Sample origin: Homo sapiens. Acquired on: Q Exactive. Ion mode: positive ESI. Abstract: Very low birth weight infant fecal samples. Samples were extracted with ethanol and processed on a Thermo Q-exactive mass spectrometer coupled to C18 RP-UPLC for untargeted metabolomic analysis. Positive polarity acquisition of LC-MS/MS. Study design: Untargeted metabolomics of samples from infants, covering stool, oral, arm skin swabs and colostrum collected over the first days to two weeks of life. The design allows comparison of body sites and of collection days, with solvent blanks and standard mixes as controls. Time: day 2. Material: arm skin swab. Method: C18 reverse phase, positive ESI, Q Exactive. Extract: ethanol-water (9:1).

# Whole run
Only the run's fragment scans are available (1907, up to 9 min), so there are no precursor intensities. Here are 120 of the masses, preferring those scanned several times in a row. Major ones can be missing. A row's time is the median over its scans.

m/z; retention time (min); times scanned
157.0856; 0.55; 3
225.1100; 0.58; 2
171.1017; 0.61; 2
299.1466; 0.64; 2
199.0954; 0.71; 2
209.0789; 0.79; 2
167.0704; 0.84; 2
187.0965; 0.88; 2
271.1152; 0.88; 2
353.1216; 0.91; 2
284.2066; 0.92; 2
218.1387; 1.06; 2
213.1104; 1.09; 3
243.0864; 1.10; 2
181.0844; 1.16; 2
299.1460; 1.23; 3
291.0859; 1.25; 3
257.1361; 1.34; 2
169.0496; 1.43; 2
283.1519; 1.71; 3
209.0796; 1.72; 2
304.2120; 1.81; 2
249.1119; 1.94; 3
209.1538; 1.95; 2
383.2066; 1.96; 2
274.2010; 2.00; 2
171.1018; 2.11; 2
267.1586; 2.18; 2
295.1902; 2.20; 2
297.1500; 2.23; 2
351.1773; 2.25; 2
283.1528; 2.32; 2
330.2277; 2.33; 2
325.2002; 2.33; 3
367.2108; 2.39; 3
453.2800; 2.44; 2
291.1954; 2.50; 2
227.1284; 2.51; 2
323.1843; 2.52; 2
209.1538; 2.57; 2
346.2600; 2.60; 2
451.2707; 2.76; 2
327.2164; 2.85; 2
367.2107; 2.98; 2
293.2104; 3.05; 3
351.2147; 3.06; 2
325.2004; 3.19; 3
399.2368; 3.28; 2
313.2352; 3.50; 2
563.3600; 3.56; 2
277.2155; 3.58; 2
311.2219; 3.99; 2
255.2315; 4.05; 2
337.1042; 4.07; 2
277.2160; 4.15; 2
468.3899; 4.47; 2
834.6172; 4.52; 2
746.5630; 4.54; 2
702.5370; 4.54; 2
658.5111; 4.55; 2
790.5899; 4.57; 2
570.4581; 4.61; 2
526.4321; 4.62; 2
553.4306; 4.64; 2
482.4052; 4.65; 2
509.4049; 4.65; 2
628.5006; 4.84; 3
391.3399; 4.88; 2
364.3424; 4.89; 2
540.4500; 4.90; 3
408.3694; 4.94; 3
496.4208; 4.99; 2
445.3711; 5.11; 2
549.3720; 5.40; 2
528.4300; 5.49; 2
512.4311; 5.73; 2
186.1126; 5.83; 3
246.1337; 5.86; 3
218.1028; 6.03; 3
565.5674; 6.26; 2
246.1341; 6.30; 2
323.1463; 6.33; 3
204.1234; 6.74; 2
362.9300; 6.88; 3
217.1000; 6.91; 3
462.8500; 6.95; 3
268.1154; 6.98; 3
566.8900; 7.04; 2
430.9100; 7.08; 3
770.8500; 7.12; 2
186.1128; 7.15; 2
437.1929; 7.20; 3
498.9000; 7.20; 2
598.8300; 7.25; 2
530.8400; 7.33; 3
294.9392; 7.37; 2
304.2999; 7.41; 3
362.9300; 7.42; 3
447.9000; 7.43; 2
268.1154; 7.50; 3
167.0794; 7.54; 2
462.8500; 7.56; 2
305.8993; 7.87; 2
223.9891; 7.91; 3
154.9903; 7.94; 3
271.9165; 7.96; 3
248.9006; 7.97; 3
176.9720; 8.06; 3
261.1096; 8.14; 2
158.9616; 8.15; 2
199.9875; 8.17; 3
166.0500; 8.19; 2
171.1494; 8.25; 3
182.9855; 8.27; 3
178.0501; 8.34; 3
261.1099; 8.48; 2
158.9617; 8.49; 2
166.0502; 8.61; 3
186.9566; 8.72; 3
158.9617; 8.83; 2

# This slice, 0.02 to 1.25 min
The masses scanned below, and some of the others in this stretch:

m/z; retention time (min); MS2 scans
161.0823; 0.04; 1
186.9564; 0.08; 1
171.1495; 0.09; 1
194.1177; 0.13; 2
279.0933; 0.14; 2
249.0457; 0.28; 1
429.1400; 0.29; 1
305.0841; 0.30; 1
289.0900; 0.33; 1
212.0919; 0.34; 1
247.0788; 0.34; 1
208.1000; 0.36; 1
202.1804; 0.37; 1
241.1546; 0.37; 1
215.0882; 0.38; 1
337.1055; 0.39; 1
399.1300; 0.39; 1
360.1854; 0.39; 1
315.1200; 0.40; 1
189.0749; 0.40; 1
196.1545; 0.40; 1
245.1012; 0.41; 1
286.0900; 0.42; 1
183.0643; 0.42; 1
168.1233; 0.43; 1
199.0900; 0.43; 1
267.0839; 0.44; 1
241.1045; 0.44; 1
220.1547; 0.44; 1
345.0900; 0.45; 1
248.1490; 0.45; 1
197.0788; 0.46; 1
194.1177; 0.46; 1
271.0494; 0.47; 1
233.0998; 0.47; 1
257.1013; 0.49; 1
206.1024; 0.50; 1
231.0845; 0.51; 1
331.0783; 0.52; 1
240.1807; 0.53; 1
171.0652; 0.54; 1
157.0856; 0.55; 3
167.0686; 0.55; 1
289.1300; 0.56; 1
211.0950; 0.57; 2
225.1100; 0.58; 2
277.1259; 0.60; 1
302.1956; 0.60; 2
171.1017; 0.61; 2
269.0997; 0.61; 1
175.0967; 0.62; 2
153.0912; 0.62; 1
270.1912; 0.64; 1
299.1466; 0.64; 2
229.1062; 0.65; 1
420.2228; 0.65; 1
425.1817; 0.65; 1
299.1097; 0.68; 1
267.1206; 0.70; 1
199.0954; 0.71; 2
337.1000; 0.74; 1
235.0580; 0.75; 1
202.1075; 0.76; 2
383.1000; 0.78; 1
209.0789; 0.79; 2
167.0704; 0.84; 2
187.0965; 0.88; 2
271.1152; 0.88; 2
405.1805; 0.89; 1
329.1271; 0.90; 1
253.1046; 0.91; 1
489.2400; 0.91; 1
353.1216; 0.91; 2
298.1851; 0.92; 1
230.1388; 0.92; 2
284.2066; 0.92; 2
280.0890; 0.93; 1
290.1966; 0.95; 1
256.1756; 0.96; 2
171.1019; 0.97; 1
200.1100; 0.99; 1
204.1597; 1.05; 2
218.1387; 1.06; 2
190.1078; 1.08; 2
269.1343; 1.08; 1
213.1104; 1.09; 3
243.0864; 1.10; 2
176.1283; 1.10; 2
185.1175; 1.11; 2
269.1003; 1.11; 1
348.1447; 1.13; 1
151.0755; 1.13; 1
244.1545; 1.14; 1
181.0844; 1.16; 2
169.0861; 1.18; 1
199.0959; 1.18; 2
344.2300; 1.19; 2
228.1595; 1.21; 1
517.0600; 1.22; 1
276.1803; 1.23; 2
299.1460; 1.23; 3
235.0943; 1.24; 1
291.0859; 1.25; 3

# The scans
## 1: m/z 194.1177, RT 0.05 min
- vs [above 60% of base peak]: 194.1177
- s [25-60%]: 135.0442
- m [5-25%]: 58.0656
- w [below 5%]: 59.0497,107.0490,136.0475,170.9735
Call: [M]+ of C11H16NO2; a weak lead is (4-carboxyphenyl)methyl-trimethylazanium, C[N+](C)(C)Cc1ccc(C(=O)O)cc1 or something close to it.
Fragment ions: 58.0656 C3H8N+ | 107.0490 C7H7O+ (C4H9NO lost) | 135.0442 C8H7O2+ (C3H9N lost) | 194.1177 C11H16NO2+ precursor
Possible structures for C11H16NO2 [M]+ (probability): (4-carboxyphenyl)methyl-trimethylazanium, C[N+](C)(C)Cc1ccc(C(=O)O)cc1 (0.40) | (3-carboxyphenyl)methyl-trimethylazanium, C[N+](C)(C)Cc1cccc(C(=O)O)c1 (0.06) | none of these (0.54)

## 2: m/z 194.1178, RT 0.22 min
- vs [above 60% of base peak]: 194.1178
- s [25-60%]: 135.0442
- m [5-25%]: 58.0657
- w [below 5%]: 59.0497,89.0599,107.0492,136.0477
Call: [M]+ of C11H16NO2; a weak lead is (4-carboxyphenyl)methyl-trimethylazanium, C[N+](C)(C)Cc1ccc(C(=O)O)cc1 or something close to it.
Fragment ions: 58.0657 C3H8N+ | 59.0497 C3H7O+ | 107.0492 C7H7O+ (C4H9NO lost) | 135.0442 C8H7O2+ (C3H9N lost) | 194.1178 C11H16NO2+ precursor
Possible structures for C11H16NO2 [M]+ (probability): (4-carboxyphenyl)methyl-trimethylazanium, C[N+](C)(C)Cc1ccc(C(=O)O)cc1 (0.39) | (3-carboxyphenyl)methyl-trimethylazanium, C[N+](C)(C)Cc1cccc(C(=O)O)c1 (0.06) | none of these (0.55)

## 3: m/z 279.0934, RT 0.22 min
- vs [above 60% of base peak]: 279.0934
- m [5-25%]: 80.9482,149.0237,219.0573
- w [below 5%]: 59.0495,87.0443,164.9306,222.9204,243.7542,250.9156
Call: The ion is C18H16OP+.

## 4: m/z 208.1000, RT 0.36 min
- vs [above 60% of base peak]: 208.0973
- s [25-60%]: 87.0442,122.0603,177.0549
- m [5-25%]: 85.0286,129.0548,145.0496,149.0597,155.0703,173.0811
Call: Small ions: 87.0442 C4H7O2+.

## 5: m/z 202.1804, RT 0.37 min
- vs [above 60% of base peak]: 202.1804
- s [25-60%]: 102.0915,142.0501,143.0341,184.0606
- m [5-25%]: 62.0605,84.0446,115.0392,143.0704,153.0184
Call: Likely formula C11H23NO2 ([M+H]+, ion C11H24NO2+).

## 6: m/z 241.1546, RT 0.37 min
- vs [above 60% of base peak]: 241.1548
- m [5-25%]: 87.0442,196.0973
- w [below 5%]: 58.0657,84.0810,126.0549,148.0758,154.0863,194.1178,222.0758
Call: Likely formula C12H20N2O3 ([M+H]+, ion C12H21N2O3+).
Fragment ions: 58.0657 C3H8N+ | 84.0810 C5H10N+ | 87.0442 C4H7O2+ | 126.0549 C6H8NO2+ | 148.0758 C9H10NO+ | 154.0863 C8H12NO2+ (C4H9NO lost) | 194.1178 C11H16NO2+ (CH5NO lost) | 196.0973 C10H14NO3+ (C2H7N lost) | 241.1548 C12H21N2O3+ precursor

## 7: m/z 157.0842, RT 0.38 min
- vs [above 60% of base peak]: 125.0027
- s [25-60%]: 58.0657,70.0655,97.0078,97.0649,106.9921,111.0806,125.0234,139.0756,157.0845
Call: Not annotated.

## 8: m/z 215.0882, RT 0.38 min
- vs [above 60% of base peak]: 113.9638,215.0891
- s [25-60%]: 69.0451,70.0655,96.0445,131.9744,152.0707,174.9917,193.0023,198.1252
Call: Not annotated.

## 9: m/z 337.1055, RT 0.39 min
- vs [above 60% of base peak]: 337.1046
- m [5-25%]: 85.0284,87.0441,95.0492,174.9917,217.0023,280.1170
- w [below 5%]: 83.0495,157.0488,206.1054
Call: Tentative composition C18H18NaO5+. This scan alone may not settle the call.

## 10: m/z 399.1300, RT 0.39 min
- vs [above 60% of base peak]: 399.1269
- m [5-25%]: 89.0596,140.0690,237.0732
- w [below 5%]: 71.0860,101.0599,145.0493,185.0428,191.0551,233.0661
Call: Tentative composition C16H24NaO10+.
Fragment ions: 71.0860 C5H11+ | 89.0596 C4H9O2+ | 101.0599 C5H9O2+ | 145.0493 C6H9O4+ | 185.0428 C6H10NaO5+ | 191.0551 C7H11O6+ | 233.0661 C9H13O7+ | 237.0732 C10H14NaO5+ | 399.1269 C16H24NaO10+ precursor
Possible structures for C16H24O10 [M+Na]+ (probability): loganic acid, CC1C(O)CC2C(C(=O)O)=COC(OC3OC(CO)C(O)C(O)C3O)C21 (0.18) | COc1cc(C(O)C(O)CO)ccc1OC1OC(CO)C(O)C(O)C1O (0.04) | none of these (0.78)

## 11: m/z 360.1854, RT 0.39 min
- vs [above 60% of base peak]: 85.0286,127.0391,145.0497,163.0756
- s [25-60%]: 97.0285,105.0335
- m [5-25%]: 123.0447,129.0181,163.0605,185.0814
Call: Likely formula C13H26O10 ([M+NH4]+, ion C13H30NO10+). This scan alone may not settle the call.
Fragment ions: 85.0286 C4H5O2+ | 97.0285 C5H5O2+ | 105.0335 C7H5O+ | 123.0447 C7H7O2+ | 127.0391 C6H7O3+ | 129.0181 C5H5O4+ | 145.0497 C6H9O4+ | 163.0605 C6H11O5+ | 163.0756 C10H11O2+ | 185.0814 C9H13O4+

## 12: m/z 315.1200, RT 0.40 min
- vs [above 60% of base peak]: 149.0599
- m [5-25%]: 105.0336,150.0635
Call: Candidate ion formulas, none certain: C13H19N2O7+ 0.18.

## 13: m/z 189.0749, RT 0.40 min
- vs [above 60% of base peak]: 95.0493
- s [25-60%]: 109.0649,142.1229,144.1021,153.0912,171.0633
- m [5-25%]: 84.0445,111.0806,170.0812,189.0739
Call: Tentative composition C8H13O5+. This scan alone may not settle the call.

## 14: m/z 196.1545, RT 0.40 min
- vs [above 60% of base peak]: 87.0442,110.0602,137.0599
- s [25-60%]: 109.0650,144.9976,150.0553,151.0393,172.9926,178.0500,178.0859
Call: The ion is C8H22NO4+. This scan alone may not settle the call. Much of the strong signal is not assigned to this ion.

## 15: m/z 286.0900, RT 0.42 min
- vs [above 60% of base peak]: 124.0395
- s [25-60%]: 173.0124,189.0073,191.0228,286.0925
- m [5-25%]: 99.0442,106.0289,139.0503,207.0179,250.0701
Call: Tentative composition C12H16NO7+. This scan alone may not settle the call.
Fragment ions: 99.0442 C5H7O2+ | 106.0289 C6H4NO+ | 124.0395 C6H6NO2+ | 191.0228 C9H5NO4+• | 250.0701 C12H12NO5+ (2 H2O lost) | 286.0925 C12H16NO7+ precursor
Possible structures for C12H15NO7 [M+H]+ (probability): Buchananine, O=C(OCC1OC(O)C(O)C(O)C1O)c1cccnc1 (0.20) | O=CC(O)C(O)C(O)C(O)COC(=O)c1ccncc1 (0.05) | O=CC(O)C(O)C(O)C(O)COC(=O)c1cccnc1 (0.04) | none of these (0.71)

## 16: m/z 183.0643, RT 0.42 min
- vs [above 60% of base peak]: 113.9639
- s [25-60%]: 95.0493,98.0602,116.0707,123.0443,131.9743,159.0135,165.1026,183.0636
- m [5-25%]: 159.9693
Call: The ion is C9H11O4+. This scan alone may not settle the call. Much of the strong signal is not assigned to this ion.

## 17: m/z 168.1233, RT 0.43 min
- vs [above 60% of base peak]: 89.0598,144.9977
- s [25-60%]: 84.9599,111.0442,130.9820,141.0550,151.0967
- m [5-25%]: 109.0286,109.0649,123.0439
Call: Tentatively Triethylene glycol, OCCOCCOCCO (C6H14O4, [M+NH4]+). Much of the strong signal is not assigned to this ion.

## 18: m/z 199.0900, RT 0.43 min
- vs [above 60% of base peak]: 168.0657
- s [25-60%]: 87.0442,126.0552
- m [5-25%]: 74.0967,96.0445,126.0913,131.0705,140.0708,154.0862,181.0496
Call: Small ions: 74.0967 C4H12N+.

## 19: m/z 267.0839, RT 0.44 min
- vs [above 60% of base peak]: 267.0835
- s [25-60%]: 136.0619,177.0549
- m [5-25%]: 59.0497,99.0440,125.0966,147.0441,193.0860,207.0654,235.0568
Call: Tentative composition C11H16NaO6+. This scan alone may not settle the call.
Fragment ions: 59.0497 C3H7O+ | 99.0440 C5H7O2+ | 147.0441 C9H7O2+ | 177.0549 C10H9O3+ | 193.0860 C11H13O3+ | 207.0654 C11H11O4+ | 235.0568 C10H12NaO5+ (CH4O lost) | 267.0835 C11H16NaO6+ precursor

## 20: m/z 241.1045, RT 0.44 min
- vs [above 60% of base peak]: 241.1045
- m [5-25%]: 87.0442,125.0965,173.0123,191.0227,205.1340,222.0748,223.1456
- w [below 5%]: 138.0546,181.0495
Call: Small ions: 87.0442 C4H7O2+.

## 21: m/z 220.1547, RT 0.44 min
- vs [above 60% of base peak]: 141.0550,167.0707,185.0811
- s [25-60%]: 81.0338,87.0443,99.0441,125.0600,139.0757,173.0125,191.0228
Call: Tentative composition C10H22NO4+. This scan alone may not settle the call.

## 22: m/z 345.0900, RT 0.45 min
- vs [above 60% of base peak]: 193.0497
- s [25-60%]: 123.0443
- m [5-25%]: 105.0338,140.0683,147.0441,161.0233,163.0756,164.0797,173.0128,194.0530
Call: Candidate ion formulas, none certain: C11H18N2NaO9+ 0.30.

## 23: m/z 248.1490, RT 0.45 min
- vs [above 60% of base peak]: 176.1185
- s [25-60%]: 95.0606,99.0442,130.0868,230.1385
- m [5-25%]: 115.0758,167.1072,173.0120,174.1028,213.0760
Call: Tentative composition C11H22NO5+.
Fragment ions: 99.0442 C5H7O2+ | 115.0758 C6H11O2+ | 167.1072 C10H15O2+ | 230.1385 C11H20NO4+ (H2O lost)

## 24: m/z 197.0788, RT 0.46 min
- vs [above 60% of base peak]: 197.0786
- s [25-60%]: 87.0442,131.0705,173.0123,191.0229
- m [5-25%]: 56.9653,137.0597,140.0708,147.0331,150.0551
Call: Tentative composition C8H14NaO4+. This scan alone may not settle the call.

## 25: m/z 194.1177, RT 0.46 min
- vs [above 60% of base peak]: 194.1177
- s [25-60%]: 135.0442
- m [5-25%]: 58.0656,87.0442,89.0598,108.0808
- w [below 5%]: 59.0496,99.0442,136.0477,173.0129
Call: Likely formula C11H15NO2 ([M+H]+, ion C11H16NO2+).
Fragment ions: 58.0656 C3H8N+ | 59.0496 C3H7O+ | 87.0442 C4H7O2+ | 99.0442 C5H7O2+ (C6H9N lost) | 108.0808 C7H10N+ (C4H6O2 lost) | 135.0442 C8H7O2+ (C3H9N lost) | 194.1177 C11H16NO2+ precursor

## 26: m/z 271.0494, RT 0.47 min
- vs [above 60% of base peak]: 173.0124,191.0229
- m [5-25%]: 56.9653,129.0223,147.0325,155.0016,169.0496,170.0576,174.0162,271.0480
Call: Likely metal adduct ion.

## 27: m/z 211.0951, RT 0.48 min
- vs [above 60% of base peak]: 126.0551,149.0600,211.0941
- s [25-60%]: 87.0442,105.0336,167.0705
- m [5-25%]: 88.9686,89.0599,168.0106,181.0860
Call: Small ions: 89.0599 C4H9O2+, 87.0442 C4H7O2+. Often a marker: 89.0599 (polyethylene glycol unit); isomers are possible.

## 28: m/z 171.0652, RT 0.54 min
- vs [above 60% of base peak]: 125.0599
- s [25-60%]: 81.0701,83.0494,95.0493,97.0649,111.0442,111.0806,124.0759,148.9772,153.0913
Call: Likely formula C8H10O4 ([M+H]+, ion C8H11O4+).
Fragment ions: 81.0701 C6H9+ (C2H2O4 lost) | 83.0494 C5H7O+ (C3H4O3 lost) | 95.0493 C6H7O+ (C2H4O3 lost) | 97.0649 C6H9O+ (C2H2O3 lost) | 111.0442 C6H7O2+ (C2H4O2 lost) | 125.0599 C7H9O2+ (CH2O2 lost)

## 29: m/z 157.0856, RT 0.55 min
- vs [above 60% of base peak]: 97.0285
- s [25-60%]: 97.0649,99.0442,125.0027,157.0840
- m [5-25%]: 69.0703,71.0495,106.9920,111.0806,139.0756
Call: Likely formula C8H12O3 ([M+H]+, ion C8H13O3+).
Fragment ions: 69.0703 C5H9+ (C3H4O3 lost) | 71.0495 C4H7O+ (C4H6O2 lost) | 97.0285 C5H5O2+ (C3H8O lost) | 97.0649 C6H9O+ (C2H4O2 lost) | 99.0442 C5H7O2+ (C3H6O lost) | 111.0806 C7H11O+ (CH2O2 lost) | 139.0756 C8H11O2+ (H2O lost)

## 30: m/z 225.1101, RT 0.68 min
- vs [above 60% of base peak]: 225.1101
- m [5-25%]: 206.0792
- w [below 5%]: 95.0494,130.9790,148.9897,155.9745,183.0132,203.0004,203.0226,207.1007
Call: Likely formula C10H18O4 ([M+Na]+, ion C10H18NaO4+).

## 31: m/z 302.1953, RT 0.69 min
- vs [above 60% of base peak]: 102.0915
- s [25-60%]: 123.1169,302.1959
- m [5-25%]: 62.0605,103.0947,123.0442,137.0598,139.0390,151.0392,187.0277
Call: Likely CC1(C)CC(OC(=O)CCC(=O)O)CC(C)(C)N1CCO (C15H27NO5, [M+H]+).
Fragment ions: 62.0605 C2H8NO+ | 102.0915 C5H12NO+ | 123.0442 C7H7O2+ | 123.1169 C9H15+ | 137.0598 C8H9O2+ | 139.0390 C7H7O3+ | 151.0392 C8H7O3+ | 302.1959 C15H28NO5+ precursor
Possible structures for C15H27NO5 [M+H]+ (probability): CC1(C)CC(OC(=O)CCC(=O)O)CC(C)(C)N1CCO (0.70) | none of these (0.30)

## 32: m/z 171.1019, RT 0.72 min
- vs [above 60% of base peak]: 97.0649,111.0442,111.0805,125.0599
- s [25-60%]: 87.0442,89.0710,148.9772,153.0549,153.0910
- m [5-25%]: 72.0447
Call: Likely formula C9H14O3 ([M+H]+, ion C9H15O3+).
Fragment ions: 87.0442 C4H7O2+ (C5H8O lost) | 97.0649 C6H9O+ (C3H6O2 lost) | 111.0442 C6H7O2+ (C3H8O lost) | 111.0805 C7H11O+ (C2H4O2 lost) | 125.0599 C7H9O2+ (C2H6O lost) | 153.0910 C9H13O2+ (H2O lost)

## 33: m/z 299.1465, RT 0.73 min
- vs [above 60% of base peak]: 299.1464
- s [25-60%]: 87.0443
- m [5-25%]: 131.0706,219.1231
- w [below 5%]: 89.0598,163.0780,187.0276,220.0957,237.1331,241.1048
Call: Tentative composition C13H24NaO6+. This scan alone may not settle the call.
Fragment ions: 87.0443 C4H7O2+ | 89.0598 C4H9O2+ | 131.0706 C6H11O3+ | 219.1231 C10H19O5+ (C3H5NaO lost) | 237.1331 C10H21O6+ (C3H3Na lost) | 241.1048 C10H18NaO5+ (C3H6O lost) | 299.1464 C13H24NaO6+ precursor

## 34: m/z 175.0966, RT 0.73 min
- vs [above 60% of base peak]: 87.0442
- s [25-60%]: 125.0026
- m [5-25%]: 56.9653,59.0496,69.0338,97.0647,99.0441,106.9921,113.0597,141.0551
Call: Likely formula C8H14O4 ([M+H]+, ion C8H15O4+).
Fragment ions: 59.0496 C3H7O+ | 69.0338 C4H5O+ | 87.0442 C4H7O2+ (C4H8O2 lost) | 97.0647 C6H9O+ (C2H6O3 lost) | 99.0441 C5H7O2+ (C3H8O2 lost) | 113.0597 C6H9O2+ (C2H6O2 lost) | 141.0551 C7H9O3+

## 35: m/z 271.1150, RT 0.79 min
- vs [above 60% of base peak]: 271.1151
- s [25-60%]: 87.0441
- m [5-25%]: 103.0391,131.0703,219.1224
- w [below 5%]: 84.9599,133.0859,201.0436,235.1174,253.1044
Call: Tentative composition C11H20NaO6+.
Fragment ions: 87.0441 C4H7O2+ | 103.0391 C4H7O3+ | 131.0703 C6H11O3+ | 219.1224 C10H19O5+ (CHNaO lost) | 235.1174 C10H19O6+ (CHNa lost) | 253.1044 C11H18NaO5+ (H2O lost) | 271.1151 C11H20NaO6+ precursor

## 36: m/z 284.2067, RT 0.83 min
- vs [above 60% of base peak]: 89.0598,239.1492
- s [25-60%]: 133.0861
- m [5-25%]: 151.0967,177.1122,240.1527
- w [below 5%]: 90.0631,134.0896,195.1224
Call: Tentatively 3,6,9,12,15-Pentaoxaheptadecan-1-ol, CCOCCOCCOCCOCCOCCO (C12H26O6, [M+NH4]+). Class: Organooxygen compounds.
Fragment ions: 89.0598 C4H9O2+ | 133.0861 C6H13O3+ | 151.0967 C6H15O4+ | 239.1492 C10H23O6+ (C2H7N lost)
Possible structures for C12H26O6 [M+NH4]+ (probability): 3,6,9,12,15-Pentaoxaheptadecan-1-ol, CCOCCOCCOCCOCCOCCO (0.55) | none of these (0.45)

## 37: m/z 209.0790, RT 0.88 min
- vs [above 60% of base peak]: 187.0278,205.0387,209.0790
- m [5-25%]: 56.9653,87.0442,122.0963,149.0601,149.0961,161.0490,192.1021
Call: Tentative composition C9H14NaO4+.

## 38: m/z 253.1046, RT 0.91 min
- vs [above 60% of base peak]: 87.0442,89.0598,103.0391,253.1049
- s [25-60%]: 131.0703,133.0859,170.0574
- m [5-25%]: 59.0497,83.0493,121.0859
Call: Likely formula C11H18O5 ([M+Na]+, ion C11H18NaO5+). This scan alone may not settle the call.
Fragment ions: 59.0497 C3H7O+ | 83.0493 C5H7O+ | 87.0442 C4H7O2+ | 89.0598 C4H9O2+ | 103.0391 C4H7O3+ | 131.0703 C6H11O3+ | 133.0859 C6H13O3+ | 170.0574 C8H10O4+• | 253.1049 C11H18NaO5+ precursor

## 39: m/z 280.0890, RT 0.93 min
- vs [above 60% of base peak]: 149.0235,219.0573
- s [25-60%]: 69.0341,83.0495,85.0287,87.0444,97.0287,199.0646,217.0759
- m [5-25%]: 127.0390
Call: Small ions: 87.0444 C4H7O2+, 85.0287 C4H5O2+, 69.0341 C4H5O+.

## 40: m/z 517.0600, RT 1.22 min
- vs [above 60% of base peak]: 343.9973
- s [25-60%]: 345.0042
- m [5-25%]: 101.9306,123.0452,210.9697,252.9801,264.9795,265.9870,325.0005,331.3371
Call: Small ions: 123.0452 C7H7O2+. Candidate ion formulas, none certain: C21H18NaO14+ 0.41.

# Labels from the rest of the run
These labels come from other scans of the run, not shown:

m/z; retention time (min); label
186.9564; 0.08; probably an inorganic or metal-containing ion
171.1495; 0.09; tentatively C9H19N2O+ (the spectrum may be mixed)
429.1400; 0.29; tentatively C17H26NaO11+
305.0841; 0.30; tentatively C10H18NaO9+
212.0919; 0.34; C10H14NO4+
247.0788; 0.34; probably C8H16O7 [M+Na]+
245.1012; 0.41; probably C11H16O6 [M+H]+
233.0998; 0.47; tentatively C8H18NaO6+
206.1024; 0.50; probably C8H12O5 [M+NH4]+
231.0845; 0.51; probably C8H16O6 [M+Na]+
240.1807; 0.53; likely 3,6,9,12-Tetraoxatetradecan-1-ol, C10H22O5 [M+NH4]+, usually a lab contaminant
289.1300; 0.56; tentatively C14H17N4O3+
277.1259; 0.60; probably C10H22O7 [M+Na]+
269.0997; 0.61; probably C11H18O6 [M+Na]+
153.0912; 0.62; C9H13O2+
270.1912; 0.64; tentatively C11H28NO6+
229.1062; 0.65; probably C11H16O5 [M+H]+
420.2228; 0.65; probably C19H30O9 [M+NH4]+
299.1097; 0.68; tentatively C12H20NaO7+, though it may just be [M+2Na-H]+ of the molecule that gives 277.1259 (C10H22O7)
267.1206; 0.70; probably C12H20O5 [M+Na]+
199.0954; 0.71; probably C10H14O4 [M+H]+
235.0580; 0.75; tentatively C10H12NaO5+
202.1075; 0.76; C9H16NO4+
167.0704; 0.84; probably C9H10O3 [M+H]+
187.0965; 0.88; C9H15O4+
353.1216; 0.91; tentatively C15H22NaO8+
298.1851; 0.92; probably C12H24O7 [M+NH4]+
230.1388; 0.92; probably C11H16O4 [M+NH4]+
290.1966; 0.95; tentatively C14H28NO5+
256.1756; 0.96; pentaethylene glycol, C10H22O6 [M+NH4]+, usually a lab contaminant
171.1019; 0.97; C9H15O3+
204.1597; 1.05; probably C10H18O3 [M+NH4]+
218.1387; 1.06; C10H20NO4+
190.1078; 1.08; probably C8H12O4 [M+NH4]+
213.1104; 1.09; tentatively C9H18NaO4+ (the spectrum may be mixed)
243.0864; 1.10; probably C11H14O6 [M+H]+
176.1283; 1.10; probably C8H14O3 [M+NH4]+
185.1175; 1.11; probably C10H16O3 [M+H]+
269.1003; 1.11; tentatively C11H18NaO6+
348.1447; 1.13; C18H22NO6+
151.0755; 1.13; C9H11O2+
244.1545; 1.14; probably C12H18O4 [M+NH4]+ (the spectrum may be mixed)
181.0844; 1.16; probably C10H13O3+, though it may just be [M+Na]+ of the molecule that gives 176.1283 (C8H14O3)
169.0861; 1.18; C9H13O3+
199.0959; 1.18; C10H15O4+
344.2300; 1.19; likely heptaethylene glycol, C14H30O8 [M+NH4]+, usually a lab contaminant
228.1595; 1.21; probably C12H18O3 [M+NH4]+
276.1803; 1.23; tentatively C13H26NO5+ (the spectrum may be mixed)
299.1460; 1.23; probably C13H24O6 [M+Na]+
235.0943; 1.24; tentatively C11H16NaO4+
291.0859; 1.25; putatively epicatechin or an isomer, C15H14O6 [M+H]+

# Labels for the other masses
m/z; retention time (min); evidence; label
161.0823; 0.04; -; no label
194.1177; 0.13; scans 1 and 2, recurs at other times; tentatively (4-carboxyphenyl)methyl-trimethylazanium or an isomer, C11H16NO2 [M]+, usually a lab contaminant (perhaps background, or a peak's tail)
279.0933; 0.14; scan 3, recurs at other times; probably C18H16OP+ (perhaps background, or a peak's tail)
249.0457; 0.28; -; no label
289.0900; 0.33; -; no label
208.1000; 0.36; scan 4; no label
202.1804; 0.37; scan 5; probably C11H23NO2 [M+H]+
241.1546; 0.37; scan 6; probably C12H20N2O3 [M+H]+
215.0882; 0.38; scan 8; no label
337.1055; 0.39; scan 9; tentatively C18H18NaO5+
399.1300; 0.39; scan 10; tentatively C16H24NaO10+
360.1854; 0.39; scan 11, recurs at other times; probably C13H26O10 [M+NH4]+ (perhaps background, or a peak's tail)
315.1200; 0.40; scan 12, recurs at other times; no label (perhaps background, or a peak's tail)
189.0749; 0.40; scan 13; tentatively C8H13O5+
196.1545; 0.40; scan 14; probably C8H22NO4+ (the spectrum may be mixed)
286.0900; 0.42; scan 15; tentatively C12H16NO7+
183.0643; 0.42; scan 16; probably C9H11O4+ (the spectrum may be mixed)
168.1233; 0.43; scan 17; tentatively Triethylene glycol, C6H14O4 [M+NH4]+ (the spectrum may be mixed), usually a lab contaminant
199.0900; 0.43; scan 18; no label
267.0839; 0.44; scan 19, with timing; probably [M+Na]+ of the molecule that gives 245.1012 (C11H16O6)
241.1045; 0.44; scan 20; no label
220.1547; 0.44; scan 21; tentatively C10H22NO4+
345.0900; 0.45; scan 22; no label
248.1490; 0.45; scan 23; tentatively C11H22NO5+
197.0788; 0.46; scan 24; tentatively C8H14NaO4+
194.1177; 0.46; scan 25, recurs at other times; probably C11H15NO2 [M+H]+ (perhaps background, or a peak's tail)
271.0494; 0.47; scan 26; probably a metal adduct ion
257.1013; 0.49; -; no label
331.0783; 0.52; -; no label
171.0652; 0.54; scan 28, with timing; probably [M+H-H2O]+ of the molecule that gives 206.1024 (C8H12O5)
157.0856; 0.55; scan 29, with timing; probably [M+H-H2O]+ of the molecule that gives 175.0967 (C8H14O4)
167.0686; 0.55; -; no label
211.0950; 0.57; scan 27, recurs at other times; no label (perhaps background, or a peak's tail)
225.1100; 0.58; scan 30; probably C10H18O4 [M+Na]+
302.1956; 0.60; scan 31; likely CC1(C)CC(OC(=O)CCC(=O)O)CC(C)(C)N1CCO, C15H27NO5 [M+H]+, usually a lab contaminant
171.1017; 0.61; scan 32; probably C9H14O3 [M+H]+
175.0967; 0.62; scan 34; probably C8H14O4 [M+H]+
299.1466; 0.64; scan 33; tentatively C13H24NaO6+
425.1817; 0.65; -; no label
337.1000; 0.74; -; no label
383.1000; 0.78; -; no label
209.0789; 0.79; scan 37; tentatively C9H14NaO4+
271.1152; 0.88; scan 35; tentatively C11H20NaO6+
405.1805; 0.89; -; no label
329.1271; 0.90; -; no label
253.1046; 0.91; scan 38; probably C11H18O5 [M+Na]+
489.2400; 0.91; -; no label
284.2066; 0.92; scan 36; tentatively 3,6,9,12,15-Pentaoxaheptadecan-1-ol, C12H26O6 [M+NH4]+, usually a lab contaminant
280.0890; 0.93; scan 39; no label
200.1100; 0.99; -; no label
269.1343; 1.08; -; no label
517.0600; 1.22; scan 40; no label

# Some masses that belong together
- At 0.41 min, 2 masses probably come from one molecule, C11H16O6: 245.1012 [M+H]+ and 267.0839 [M+Na]+.
- At 0.50 min, 2 masses probably come from one molecule, C8H12O5: 206.1024 [M+NH4]+ and 171.0652 [M+H-H2O]+.
- At 0.62 min, 2 masses probably come from one molecule, C8H14O4: 175.0967 [M+H]+ and 157.0856 [M+H-H2O]+.